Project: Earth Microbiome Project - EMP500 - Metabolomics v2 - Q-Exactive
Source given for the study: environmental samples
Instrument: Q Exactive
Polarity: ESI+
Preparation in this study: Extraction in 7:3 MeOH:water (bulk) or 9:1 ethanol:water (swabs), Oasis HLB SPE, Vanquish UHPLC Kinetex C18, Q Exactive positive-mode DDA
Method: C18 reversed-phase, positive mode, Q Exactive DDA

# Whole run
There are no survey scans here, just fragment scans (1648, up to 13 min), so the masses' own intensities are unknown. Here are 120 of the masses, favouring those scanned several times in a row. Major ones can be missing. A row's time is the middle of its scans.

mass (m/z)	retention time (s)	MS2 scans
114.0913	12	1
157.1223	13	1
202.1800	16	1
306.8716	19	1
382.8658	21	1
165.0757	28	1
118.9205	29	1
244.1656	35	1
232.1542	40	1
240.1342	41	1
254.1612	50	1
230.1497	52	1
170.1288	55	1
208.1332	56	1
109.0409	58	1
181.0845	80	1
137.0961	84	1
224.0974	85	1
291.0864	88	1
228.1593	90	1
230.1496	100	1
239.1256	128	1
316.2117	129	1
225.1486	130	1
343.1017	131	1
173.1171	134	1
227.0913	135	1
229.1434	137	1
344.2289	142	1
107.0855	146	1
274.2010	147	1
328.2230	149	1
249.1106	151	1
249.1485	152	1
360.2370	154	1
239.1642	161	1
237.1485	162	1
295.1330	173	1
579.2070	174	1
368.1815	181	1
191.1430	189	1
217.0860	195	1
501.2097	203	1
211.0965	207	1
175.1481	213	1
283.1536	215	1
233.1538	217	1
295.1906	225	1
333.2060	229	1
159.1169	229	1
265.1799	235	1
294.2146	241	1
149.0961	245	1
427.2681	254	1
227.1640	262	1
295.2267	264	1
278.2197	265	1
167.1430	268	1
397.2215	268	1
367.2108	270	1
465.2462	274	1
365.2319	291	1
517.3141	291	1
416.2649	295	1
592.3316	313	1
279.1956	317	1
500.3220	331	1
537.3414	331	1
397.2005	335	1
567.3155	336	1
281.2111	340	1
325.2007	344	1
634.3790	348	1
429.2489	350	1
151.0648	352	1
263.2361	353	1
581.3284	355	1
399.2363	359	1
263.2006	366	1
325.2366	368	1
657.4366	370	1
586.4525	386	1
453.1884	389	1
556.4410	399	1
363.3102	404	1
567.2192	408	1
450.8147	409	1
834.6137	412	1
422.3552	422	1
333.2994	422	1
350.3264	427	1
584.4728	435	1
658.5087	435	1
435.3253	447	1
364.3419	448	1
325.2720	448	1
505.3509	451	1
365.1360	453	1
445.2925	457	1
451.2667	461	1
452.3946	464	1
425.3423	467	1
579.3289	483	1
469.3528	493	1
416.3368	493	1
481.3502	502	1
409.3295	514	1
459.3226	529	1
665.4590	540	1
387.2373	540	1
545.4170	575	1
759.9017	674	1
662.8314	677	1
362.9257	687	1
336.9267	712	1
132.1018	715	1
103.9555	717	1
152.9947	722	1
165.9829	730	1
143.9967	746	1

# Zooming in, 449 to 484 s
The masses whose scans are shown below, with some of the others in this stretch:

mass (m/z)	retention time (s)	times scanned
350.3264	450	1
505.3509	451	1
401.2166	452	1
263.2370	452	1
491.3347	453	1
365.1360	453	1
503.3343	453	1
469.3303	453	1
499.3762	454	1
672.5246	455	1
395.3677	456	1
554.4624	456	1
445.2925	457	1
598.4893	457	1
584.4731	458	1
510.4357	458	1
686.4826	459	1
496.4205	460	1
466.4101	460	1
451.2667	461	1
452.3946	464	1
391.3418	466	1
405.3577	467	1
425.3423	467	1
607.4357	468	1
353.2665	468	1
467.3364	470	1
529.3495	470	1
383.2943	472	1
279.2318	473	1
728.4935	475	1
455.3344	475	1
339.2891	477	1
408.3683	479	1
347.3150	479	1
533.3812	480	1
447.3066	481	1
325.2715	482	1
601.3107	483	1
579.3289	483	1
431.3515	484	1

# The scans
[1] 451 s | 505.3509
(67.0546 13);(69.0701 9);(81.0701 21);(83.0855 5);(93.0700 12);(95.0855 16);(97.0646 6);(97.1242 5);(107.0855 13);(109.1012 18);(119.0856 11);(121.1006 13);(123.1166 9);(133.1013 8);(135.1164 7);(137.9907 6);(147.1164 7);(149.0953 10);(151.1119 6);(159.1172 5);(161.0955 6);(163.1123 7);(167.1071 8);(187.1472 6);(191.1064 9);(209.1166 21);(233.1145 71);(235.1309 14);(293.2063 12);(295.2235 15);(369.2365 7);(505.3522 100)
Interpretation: Small ions: 167.1071 C10H15O2+, 161.0955 C11H13O+, 159.1172 C12H15+, 151.1119 C10H15O+, 147.1164 C11H15+, 135.1164 C10H15+, 133.1013 C10H13+, 123.1166 C9H15+, 119.0856 C9H11+, 109.1012 C8H13+, 107.0855 C8H11+, 97.0646 C6H9O+, 95.0855 C7H11+, 93.0700 C7H9+, 83.0855 C6H11+, 81.0701 C6H9+, 69.0701 C5H9+, 67.0546 C5H7+. No confident formula. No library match.

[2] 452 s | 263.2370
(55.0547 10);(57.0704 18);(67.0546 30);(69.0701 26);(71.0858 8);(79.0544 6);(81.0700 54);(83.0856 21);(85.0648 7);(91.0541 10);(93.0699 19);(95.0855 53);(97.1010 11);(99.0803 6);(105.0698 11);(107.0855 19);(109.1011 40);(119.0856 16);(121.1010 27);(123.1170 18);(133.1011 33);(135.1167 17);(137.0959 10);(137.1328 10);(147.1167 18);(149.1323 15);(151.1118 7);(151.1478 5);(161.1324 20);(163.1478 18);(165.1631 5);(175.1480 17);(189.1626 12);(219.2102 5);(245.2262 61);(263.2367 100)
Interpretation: The ion is C18H31O+. Estimated probability 1.00. Likely class: Fatty Acyls.
Fragment ions:
- m/z 55.0547 C4H7+
- m/z 57.0704 C4H9+
- m/z 67.0546 C5H7+ (loss of C13H24O)
- m/z 69.0701 C5H9+ (loss of C13H22O)
- m/z 71.0858 C5H11+ (loss of C13H20O)
- m/z 79.0544 C6H7+ (loss of C12H24O)
- m/z 81.0700 C6H9+ (loss of C12H22O)
- m/z 83.0856 C6H11+ (loss of C12H20O)
- m/z 85.0648 C5H9O+ (loss of C13H22)
- m/z 91.0541 C7H7+ (loss of C11H24O)
- m/z 93.0699 C7H9+ (loss of C11H22O)
- m/z 95.0855 C7H11+ (loss of C11H20O)
- m/z 97.1010 C7H13+ (loss of C11H18O)
- m/z 99.0803 C6H11O+ (loss of C12H20)
- m/z 105.0698 C8H9+ (loss of C10H22O)
- m/z 107.0855 C8H11+ (loss of C10H20O)
- m/z 109.1011 C8H13+ (loss of C10H18O)
- m/z 119.0856 C9H11+ (loss of C9H20O)
- m/z 123.1170 C9H15+ (loss of C9H16O)
- m/z 133.1011 C10H13+ (loss of C8H18O)
- m/z 135.1167 C10H15+ (loss of C8H16O)
- m/z 137.0959 C9H13O+ (loss of C9H18)
- m/z 137.1328 C10H17+ (loss of C8H14O)
- m/z 147.1167 C11H15+ (loss of C7H16O)
- m/z 149.1323 C11H17+ (loss of C7H14O)
- m/z 151.1118 C10H15O+ (loss of C8H16)
- m/z 151.1478 C11H19+ (loss of C7H12O)
- m/z 161.1324 C12H17+ (loss of C6H14O)
- m/z 163.1478 C12H19+ (loss of C6H12O)
- m/z 165.1631 C12H21+ (loss of C6H10O)
- m/z 175.1480 C13H19+ (loss of C5H12O)
- m/z 219.2102 C16H27+ (loss of C2H4O)
- m/z 245.2262 C18H29+ (loss of H2O)
- m/z 263.2367 C18H31O+ (precursor)

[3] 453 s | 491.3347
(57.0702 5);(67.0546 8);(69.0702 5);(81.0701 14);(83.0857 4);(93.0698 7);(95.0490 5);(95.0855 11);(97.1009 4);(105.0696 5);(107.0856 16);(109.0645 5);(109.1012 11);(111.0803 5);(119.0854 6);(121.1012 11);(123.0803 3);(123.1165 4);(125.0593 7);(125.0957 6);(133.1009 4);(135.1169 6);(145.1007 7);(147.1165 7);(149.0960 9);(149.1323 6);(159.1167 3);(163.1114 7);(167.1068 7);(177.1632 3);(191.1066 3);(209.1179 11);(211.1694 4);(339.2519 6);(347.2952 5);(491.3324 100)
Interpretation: Small ions: 167.1068 C10H15O2+, 163.1114 C11H15O+, 159.1167 C12H15+, 149.1323 C11H17+, 149.0960 C10H13O+, 147.1165 C11H15+, 145.1007 C11H13+, 135.1169 C10H15+, 133.1009 C10H13+, 125.0957 C8H13O+, 125.0593 C7H9O2+, 123.1165 C9H15+, 123.0803 C8H11O+, 119.0854 C9H11+, 111.0803 C7H11O+, 109.1012 C8H13+, 109.0645 C7H9O+, 107.0856 C8H11+, 105.0696 C8H9+, 97.1009 C7H13+, 95.0855 C7H11+, 95.0490 C6H7O+, 93.0698 C7H9+, 83.0857 C6H11+, 81.0701 C6H9+, 69.0702 C5H9+, 67.0546 C5H7+, 57.0702 C4H9+. Candidate ion formulas, none certain: C27H48NaO6+ 0.08. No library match.

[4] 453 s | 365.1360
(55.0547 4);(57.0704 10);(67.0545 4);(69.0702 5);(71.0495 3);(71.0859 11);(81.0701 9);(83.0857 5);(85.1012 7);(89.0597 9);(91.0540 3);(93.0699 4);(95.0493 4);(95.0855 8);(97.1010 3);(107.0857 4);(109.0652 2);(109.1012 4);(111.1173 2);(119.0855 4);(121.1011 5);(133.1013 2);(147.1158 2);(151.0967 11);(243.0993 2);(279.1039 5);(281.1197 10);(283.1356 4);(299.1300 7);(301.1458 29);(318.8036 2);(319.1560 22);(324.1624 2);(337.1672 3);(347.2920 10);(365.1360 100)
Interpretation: Best ion formula, uncertain: C20H22NaO5+. Estimated probability 0.71.
Fragment ions:
- m/z 55.0547 C4H7+
- m/z 57.0704 C4H9+
- m/z 67.0545 C5H7+
- m/z 69.0702 C5H9+
- m/z 71.0495 C4H7O+
- m/z 71.0859 C5H11+
- m/z 81.0701 C6H9+
- m/z 83.0857 C6H11+
- m/z 85.1012 C6H13+
- m/z 91.0540 C7H7+
- m/z 93.0699 C7H9+
- m/z 95.0493 C6H7O+
- m/z 95.0855 C7H11+
- m/z 97.1010 C7H13+
- m/z 107.0857 C8H11+
- m/z 109.0652 C7H9O+
- m/z 109.1012 C8H13+
- m/z 111.1173 C8H15+
- m/z 119.0855 C9H11+
- m/z 133.1013 C10H13+
- m/z 147.1158 C11H15+
- m/z 151.0967 C6H15O4+
- m/z 243.0993 C13H16NaO3+ (loss of C7H6O2)
- m/z 365.1360 C20H22NaO5+ (precursor)

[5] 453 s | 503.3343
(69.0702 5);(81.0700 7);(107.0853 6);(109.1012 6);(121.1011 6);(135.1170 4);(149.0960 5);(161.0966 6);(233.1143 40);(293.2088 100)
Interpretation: Best ion formula, uncertain: C28H48NaO6+. Estimated probability 0.51.
Fragment ions:
- m/z 69.0702 C5H9+
- m/z 81.0700 C6H9+
- m/z 107.0853 C8H11+
- m/z 109.1012 C8H13+
- m/z 135.1170 C10H15+
- m/z 149.0960 C10H13O+
- m/z 161.0966 C11H13O+
- m/z 233.1143 C12H18NaO3+
- m/z 293.2088 C16H30NaO3+

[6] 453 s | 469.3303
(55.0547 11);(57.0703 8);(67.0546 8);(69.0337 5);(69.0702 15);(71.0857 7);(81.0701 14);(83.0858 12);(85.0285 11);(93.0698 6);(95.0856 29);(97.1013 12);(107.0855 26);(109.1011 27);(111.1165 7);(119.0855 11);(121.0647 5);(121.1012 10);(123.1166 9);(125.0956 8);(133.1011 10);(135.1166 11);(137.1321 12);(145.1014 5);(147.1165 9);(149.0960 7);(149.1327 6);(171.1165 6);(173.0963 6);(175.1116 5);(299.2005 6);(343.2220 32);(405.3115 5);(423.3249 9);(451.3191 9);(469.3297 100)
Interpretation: Best ion formula, uncertain: C30H45O4+. A better scan would help confirm this. Estimated probability 0.73.
Fragment ions:
- m/z 55.0547 C4H7+
- m/z 57.0703 C4H9+
- m/z 67.0546 C5H7+
- m/z 69.0337 C4H5O+
- m/z 69.0702 C5H9+
- m/z 71.0857 C5H11+
- m/z 81.0701 C6H9+
- m/z 83.0858 C6H11+
- m/z 85.0285 C4H5O2+
- m/z 93.0698 C7H9+
- m/z 95.0856 C7H11+
- m/z 97.1013 C7H13+
- m/z 107.0855 C8H11+
- m/z 109.1011 C8H13+
- m/z 111.1165 C8H15+
- m/z 119.0855 C9H11+
- m/z 121.0647 C8H9O+
- m/z 123.1166 C9H15+
- m/z 125.0956 C8H13O+
- m/z 133.1011 C10H13+
- m/z 135.1166 C10H15+
- m/z 137.1321 C10H17+
- m/z 145.1014 C11H13+
- m/z 147.1165 C11H15+
- m/z 149.0960 C10H13O+
- m/z 149.1327 C11H17+
- m/z 171.1165 C13H15+
- m/z 173.0963 C12H13O+
- m/z 175.1116 C12H15O+
- m/z 299.2005 C20H27O2+ (loss of C10H18O2)
- m/z 423.3249 C29H43O2+ (loss of CH2O2)
- m/z 451.3191 C30H43O3+ (loss of H2O)
- m/z 469.3297 C30H45O4+ (precursor)

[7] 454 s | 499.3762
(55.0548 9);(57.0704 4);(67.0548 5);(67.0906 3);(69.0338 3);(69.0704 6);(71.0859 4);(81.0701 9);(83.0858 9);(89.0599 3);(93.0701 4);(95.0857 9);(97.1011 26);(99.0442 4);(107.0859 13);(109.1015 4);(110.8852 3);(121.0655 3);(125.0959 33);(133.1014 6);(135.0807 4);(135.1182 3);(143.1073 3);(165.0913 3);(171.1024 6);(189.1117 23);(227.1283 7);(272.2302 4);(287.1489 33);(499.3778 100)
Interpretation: Best ion formula, uncertain: C32H51O4+. A better scan would help confirm this. Estimated probability 0.76.
Fragment ions:
- m/z 55.0548 C4H7+
- m/z 57.0704 C4H9+
- m/z 67.0548 C5H7+
- m/z 69.0338 C4H5O+
- m/z 69.0704 C5H9+
- m/z 71.0859 C5H11+
- m/z 81.0701 C6H9+
- m/z 83.0858 C6H11+
- m/z 93.0701 C7H9+
- m/z 95.0857 C7H11+
- m/z 97.1011 C7H13+
- m/z 99.0442 C5H7O2+
- m/z 107.0859 C8H11+
- m/z 109.1015 C8H13+
- m/z 121.0655 C8H9O+
- m/z 125.0959 C8H13O+
- m/z 133.1014 C10H13+
- m/z 135.0807 C9H11O+
- m/z 143.1073 C8H15O2+
- m/z 165.0913 C10H13O2+
- m/z 171.1024 C9H15O3+
- m/z 189.1117 C9H17O4+
- m/z 227.1283 C12H19O4+
- m/z 499.3778 C32H51O4+ (precursor)

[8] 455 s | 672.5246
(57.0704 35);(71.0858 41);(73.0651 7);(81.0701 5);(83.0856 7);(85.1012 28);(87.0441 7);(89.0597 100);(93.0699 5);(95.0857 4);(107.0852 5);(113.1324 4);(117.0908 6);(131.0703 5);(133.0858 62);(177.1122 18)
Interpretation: Tentatively CCCCCCCCCCCCCCOCCOCCOCCOCCOCCOCCOCCOCCOCCOCCO or a related isomer (C34H70O11, [M+NH4]+). Estimated probability 0.59.
Fragment ions:
- m/z 57.0704 C4H9+
- m/z 71.0858 C5H11+
- m/z 73.0651 C4H9O+
- m/z 81.0701 C6H9+
- m/z 83.0856 C6H11+
- m/z 85.1012 C6H13+
- m/z 87.0441 C4H7O2+
- m/z 89.0597 C4H9O2+
- m/z 93.0699 C7H9+
- m/z 95.0857 C7H11+
- m/z 107.0852 C8H11+
- m/z 113.1324 C8H17+
- m/z 117.0908 C6H13O2+
- m/z 131.0703 C6H11O3+
- m/z 133.0858 C6H13O3+
- m/z 177.1122 C8H17O4+

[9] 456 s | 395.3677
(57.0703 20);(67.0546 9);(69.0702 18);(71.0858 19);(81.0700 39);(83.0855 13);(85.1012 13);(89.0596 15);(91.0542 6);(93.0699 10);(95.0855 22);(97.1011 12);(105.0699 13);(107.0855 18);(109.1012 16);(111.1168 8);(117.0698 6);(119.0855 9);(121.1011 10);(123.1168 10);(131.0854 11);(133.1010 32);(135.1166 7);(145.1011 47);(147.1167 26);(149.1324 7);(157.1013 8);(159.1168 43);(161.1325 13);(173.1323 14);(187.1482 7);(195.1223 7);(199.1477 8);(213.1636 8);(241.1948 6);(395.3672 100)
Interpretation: C29H47+; most likely C29H50O2 as [M+H-2H2O]+. No structure assigned. Estimated probability 0.86. Likely class: Steroids and steroid derivatives.
Fragment ions:
- m/z 57.0703 C4H9+
- m/z 67.0546 C5H7+
- m/z 69.0702 C5H9+
- m/z 71.0858 C5H11+
- m/z 81.0700 C6H9+
- m/z 83.0855 C6H11+
- m/z 85.1012 C6H13+
- m/z 91.0542 C7H7+
- m/z 93.0699 C7H9+
- m/z 95.0855 C7H11+
- m/z 97.1011 C7H13+
- m/z 105.0699 C8H9+
- m/z 107.0855 C8H11+
- m/z 109.1012 C8H13+
- m/z 111.1168 C8H15+
- m/z 117.0698 C9H9+
- m/z 119.0855 C9H11+
- m/z 123.1168 C9H15+
- m/z 131.0854 C10H11+
- m/z 133.1010 C10H13+
- m/z 135.1166 C10H15+
- m/z 145.1011 C11H13+
- m/z 147.1167 C11H15+
- m/z 149.1324 C11H17+
- m/z 157.1013 C12H13+
- m/z 159.1168 C12H15+
- m/z 161.1325 C12H17+
- m/z 173.1323 C13H17+
- m/z 187.1482 C14H19+
- m/z 199.1477 C15H19+ (loss of C14H28)
- m/z 213.1636 C16H21+ (loss of C13H26)
- m/z 241.1948 C18H25+ (loss of C11H22)
- m/z 395.3672 C29H47+ (precursor)

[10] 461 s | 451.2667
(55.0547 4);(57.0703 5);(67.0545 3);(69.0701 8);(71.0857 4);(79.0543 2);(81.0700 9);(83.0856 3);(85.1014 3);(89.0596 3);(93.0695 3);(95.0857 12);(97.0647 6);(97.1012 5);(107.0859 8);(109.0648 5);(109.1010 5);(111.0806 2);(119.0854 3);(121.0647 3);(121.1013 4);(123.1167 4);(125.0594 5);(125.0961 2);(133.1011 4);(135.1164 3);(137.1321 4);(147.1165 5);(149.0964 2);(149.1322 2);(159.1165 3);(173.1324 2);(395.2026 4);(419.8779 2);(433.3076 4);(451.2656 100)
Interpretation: Best ion formula, uncertain: C23H40NaO7+. Another ion of the same compound would help confirm this. Estimated probability 0.90.
Fragment ions:
- m/z 55.0547 C4H7+
- m/z 57.0703 C4H9+
- m/z 67.0545 C5H7+
- m/z 69.0701 C5H9+
- m/z 71.0857 C5H11+
- m/z 79.0543 C6H7+
- m/z 81.0700 C6H9+
- m/z 83.0856 C6H11+
- m/z 85.1014 C6H13+
- m/z 89.0596 C4H9O2+
- m/z 93.0695 C7H9+
- m/z 95.0857 C7H11+
- m/z 97.0647 C6H9O+
- m/z 97.1012 C7H13+
- m/z 107.0859 C8H11+
- m/z 109.0648 C7H9O+
- m/z 109.1010 C8H13+
- m/z 111.0806 C7H11O+
- m/z 119.0854 C9H11+
- m/z 121.0647 C8H9O+
- m/z 123.1167 C9H15+
- m/z 125.0594 C7H9O2+
- m/z 125.0961 C8H13O+
- m/z 133.1011 C10H13+
- m/z 135.1164 C10H15+
- m/z 137.1321 C10H17+
- m/z 147.1165 C11H15+
- m/z 149.0964 C10H13O+
- m/z 149.1322 C11H17+
- m/z 159.1165 C12H15+
- m/z 173.1324 C13H17+
- m/z 395.2026 C19H32NaO7+ (loss of C4H8)
- m/z 451.2656 C23H40NaO7+ (precursor)

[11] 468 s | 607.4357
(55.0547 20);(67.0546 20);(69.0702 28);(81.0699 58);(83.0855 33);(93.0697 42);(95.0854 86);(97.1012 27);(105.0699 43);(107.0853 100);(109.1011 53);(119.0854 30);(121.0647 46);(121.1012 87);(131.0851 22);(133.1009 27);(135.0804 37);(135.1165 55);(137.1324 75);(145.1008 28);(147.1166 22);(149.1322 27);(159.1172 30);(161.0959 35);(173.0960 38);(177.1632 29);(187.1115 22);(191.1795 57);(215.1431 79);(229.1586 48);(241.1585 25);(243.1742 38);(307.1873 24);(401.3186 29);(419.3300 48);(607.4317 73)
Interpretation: Candidate ion formulas, none certain: C39H59O5+ 0.81. The first would be C39H58O5 as [M+H]+. If C39H59O5+: fragments: 419.3300 C30H43O+, 243.1742 C17H23O+, 241.1585 C17H21O+, 229.1586 C16H21O+, 215.1431 C15H19O+, 191.1795 C14H23+, 187.1115 C13H15O+, 177.1632 C13H21+, 173.0960 C12H13O+, 161.0959 C11H13O+, 159.1172 C12H15+, 149.1322 C11H17+, 147.1166 C11H15+, 145.1008 C11H13+, 137.1324 C10H17+, 135.1165 C10H15+, 135.0804 C9H11O+, 133.1009 C10H13+, 131.0851 C10H11+, 121.0647 C8H9O+, 119.0854 C9H11+, 109.1011 C8H13+, 107.0853 C8H11+, 105.0699 C8H9+, 97.1012 C7H13+, 95.0854 C7H11+, 93.0697 C7H9+, 83.0855 C6H11+, 81.0699 C6H9+, 69.0702 C5H9+, 67.0546 C5H7+, 55.0547 C4H7+. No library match.

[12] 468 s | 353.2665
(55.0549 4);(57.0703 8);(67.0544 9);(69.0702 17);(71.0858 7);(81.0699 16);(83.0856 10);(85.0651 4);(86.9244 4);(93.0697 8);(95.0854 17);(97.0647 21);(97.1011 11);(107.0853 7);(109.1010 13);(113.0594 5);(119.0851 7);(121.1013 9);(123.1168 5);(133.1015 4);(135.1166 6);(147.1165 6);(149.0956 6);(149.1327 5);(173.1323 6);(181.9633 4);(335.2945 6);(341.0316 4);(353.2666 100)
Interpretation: Best ion formula, uncertain: C19H38NaO4+. Estimated probability 0.59.
Fragment ions:
- m/z 55.0549 C4H7+
- m/z 57.0703 C4H9+
- m/z 67.0544 C5H7+
- m/z 69.0702 C5H9+
- m/z 71.0858 C5H11+
- m/z 81.0699 C6H9+
- m/z 83.0856 C6H11+
- m/z 85.0651 C5H9O+
- m/z 93.0697 C7H9+
- m/z 95.0854 C7H11+
- m/z 97.0647 C6H9O+
- m/z 97.1011 C7H13+
- m/z 107.0853 C8H11+
- m/z 109.1010 C8H13+
- m/z 113.0594 C6H9O2+
- m/z 119.0851 C9H11+
- m/z 123.1168 C9H15+
- m/z 133.1015 C10H13+
- m/z 135.1166 C10H15+
- m/z 147.1165 C11H15+
- m/z 149.0956 C10H13O+
- m/z 149.1327 C11H17+
- m/z 173.1323 C13H17+
- m/z 353.2666 C19H38NaO4+ (precursor)

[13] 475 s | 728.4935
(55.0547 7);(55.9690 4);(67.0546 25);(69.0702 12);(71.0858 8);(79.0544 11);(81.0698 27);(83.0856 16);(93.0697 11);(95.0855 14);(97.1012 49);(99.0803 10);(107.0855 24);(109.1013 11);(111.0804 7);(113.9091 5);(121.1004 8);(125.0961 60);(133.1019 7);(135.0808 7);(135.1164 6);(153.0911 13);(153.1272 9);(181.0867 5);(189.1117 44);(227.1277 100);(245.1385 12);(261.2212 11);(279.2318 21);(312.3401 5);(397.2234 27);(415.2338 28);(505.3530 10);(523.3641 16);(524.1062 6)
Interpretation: Best ion formula, uncertain: C39H70NO11+. Estimated probability 0.76.
Fragment ions:
- m/z 55.0547 C4H7+
- m/z 67.0546 C5H7+
- m/z 69.0702 C5H9+
- m/z 71.0858 C5H11+
- m/z 79.0544 C6H7+
- m/z 81.0698 C6H9+
- m/z 83.0856 C6H11+
- m/z 93.0697 C7H9+
- m/z 95.0855 C7H11+
- m/z 97.1012 C7H13+
- m/z 99.0803 C6H11O+
- m/z 107.0855 C8H11+
- m/z 109.1013 C8H13+
- m/z 111.0804 C7H11O+
- m/z 125.0961 C8H13O+
- m/z 133.1019 C10H13+
- m/z 135.0808 C9H11O+
- m/z 135.1164 C10H15+
- m/z 153.0911 C9H13O2+
- m/z 153.1272 C10H17O+
- m/z 181.0867 C10H13O3+
- m/z 189.1117 C9H17O4+
- m/z 227.1277 C12H19O4+
- m/z 245.1385 C12H21O5+
- m/z 261.2212 C18H29O+
- m/z 279.2318 C18H31O2+
- m/z 397.2234 C24H31NO4+•
- m/z 415.2338 C21H35O8+
- m/z 505.3530 C30H49O6+
- m/z 523.3641 C30H51O7+

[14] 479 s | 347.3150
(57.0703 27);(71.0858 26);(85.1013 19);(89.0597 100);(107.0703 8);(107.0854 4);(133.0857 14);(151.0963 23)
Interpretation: [M+H]+ of C20H42O4; probably 2-[2-(2-tetradecoxyethoxy)ethoxy]ethanol, CCCCCCCCCCCCCCOCCOCCOCCO or a near isomer. Estimated probability 0.70. Likely class: Organooxygen compounds.
Fragment ions:
- m/z 57.0703 C4H9+
- m/z 71.0858 C5H11+
- m/z 85.1013 C6H13+
- m/z 107.0703 C4H11O3+
- m/z 107.0854 C8H11+
- m/z 151.0963 C6H15O4+ (loss of C14H28)

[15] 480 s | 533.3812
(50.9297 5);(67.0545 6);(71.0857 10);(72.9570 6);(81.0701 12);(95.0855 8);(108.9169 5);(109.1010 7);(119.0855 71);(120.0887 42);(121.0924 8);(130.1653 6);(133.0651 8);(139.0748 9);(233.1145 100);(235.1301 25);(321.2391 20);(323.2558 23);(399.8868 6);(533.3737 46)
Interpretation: Small ions: 119.0855 C9H11+, 109.1010 C8H13+, 95.0855 C7H11+, 81.0701 C6H9+, 71.0857 C5H11+, 67.0545 C5H7+. No confident formula. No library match.

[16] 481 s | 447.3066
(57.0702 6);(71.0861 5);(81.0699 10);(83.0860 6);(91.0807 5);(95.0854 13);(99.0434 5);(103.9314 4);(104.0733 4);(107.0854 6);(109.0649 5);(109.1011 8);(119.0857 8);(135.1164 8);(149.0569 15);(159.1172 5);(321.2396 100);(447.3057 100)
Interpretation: C25H44NaO5+; most likely C25H44O5 as [M+Na]+. No structure assigned. Estimated probability 0.75.
Fragment ions:
- m/z 57.0702 C4H9+
- m/z 71.0861 C5H11+
- m/z 81.0699 C6H9+
- m/z 83.0860 C6H11+
- m/z 95.0854 C7H11+
- m/z 99.0434 C5H7O2+
- m/z 107.0854 C8H11+
- m/z 109.0649 C7H9O+
- m/z 109.1011 C8H13+
- m/z 119.0857 C9H11+
- m/z 135.1164 C10H15+
- m/z 149.0569 C7H10NaO2+
- m/z 159.1172 C12H15+
- m/z 321.2396 C18H34NaO3+ (loss of C7H10O2)
- m/z 447.3057 C25H44NaO5+ (precursor)

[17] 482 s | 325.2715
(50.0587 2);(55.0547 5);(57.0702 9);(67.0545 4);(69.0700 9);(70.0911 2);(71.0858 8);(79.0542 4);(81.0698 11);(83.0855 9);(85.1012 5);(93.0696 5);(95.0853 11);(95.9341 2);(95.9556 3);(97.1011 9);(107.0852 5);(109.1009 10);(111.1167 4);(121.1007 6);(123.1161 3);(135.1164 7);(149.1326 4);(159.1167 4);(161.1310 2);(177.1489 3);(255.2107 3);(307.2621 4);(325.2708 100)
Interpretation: Mass differences fit H2O to 307.2621. Small ions: 135.1164 C10H15+, 111.1167 C8H15+, 109.1009 C8H13+, 107.0852 C8H11+, 97.1011 C7H13+, 95.0853 C7H11+, 93.0696 C7H9+, 85.1012 C6H13+, 83.0855 C6H11+, 81.0698 C6H9+, 79.0542 C6H7+, 71.0858 C5H11+, 69.0700 C5H9+, 67.0545 C5H7+, 57.0702 C4H9+, 55.0547 C4H7+. Candidate ion formulas, none certain: C18H38NaO3+ 0.10. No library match.

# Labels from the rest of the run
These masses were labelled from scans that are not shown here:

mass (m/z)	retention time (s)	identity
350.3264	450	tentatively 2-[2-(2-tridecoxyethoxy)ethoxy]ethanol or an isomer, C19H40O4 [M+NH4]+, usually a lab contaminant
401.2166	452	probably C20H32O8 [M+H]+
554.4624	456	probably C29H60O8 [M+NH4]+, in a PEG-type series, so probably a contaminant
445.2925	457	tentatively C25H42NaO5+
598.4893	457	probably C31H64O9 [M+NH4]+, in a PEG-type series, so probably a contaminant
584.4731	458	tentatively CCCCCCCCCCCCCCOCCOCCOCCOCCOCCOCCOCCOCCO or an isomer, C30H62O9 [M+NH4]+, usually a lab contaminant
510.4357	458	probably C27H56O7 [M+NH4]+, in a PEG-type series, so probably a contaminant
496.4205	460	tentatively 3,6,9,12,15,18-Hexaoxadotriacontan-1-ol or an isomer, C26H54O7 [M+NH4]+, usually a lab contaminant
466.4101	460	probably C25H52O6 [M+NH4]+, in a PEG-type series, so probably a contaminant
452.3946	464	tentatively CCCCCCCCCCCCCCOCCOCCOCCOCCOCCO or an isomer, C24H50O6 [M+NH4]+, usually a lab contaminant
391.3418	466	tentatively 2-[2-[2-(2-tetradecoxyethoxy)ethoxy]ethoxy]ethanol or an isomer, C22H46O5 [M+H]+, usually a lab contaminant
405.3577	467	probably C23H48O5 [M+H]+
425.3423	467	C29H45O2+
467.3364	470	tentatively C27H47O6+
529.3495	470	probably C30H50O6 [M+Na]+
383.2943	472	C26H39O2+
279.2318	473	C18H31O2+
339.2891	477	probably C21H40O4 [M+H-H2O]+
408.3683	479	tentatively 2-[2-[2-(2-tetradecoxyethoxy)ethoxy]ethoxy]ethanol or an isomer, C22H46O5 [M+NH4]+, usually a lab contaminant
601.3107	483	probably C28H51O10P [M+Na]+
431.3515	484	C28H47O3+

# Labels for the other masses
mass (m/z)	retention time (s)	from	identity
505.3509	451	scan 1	unknown
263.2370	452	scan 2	C18H31O+
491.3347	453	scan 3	unknown
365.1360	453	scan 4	tentatively C20H22NaO5+
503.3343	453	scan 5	tentatively C28H48NaO6+
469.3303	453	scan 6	tentatively C30H45O4+
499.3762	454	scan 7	tentatively C32H51O4+
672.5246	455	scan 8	tentatively CCCCCCCCCCCCCCOCCOCCOCCOCCOCCOCCOCCOCCOCCOCCO or an isomer, C34H70O11 [M+NH4]+, usually a lab contaminant
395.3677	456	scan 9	probably C29H50O2 [M+H-2H2O]+
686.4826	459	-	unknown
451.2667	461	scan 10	tentatively C23H40NaO7+
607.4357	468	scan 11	unknown
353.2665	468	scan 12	tentatively C19H38NaO4+
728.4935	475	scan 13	tentatively C39H70NO11+
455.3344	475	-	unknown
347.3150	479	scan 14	likely 2-[2-(2-tetradecoxyethoxy)ethoxy]ethanol or an isomer, C20H42O4 [M+H]+, usually a lab contaminant
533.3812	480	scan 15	unknown
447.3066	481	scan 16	probably C25H44O5 [M+Na]+
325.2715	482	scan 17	unknown
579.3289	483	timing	probably [M+H]+ of the molecule that gives 601.3107 (C28H51O10P)

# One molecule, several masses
- At 483 s, 2 masses probably come from one molecule, C28H51O10P: 601.3107 [M+Na]+ and 579.3289 [M+H]+.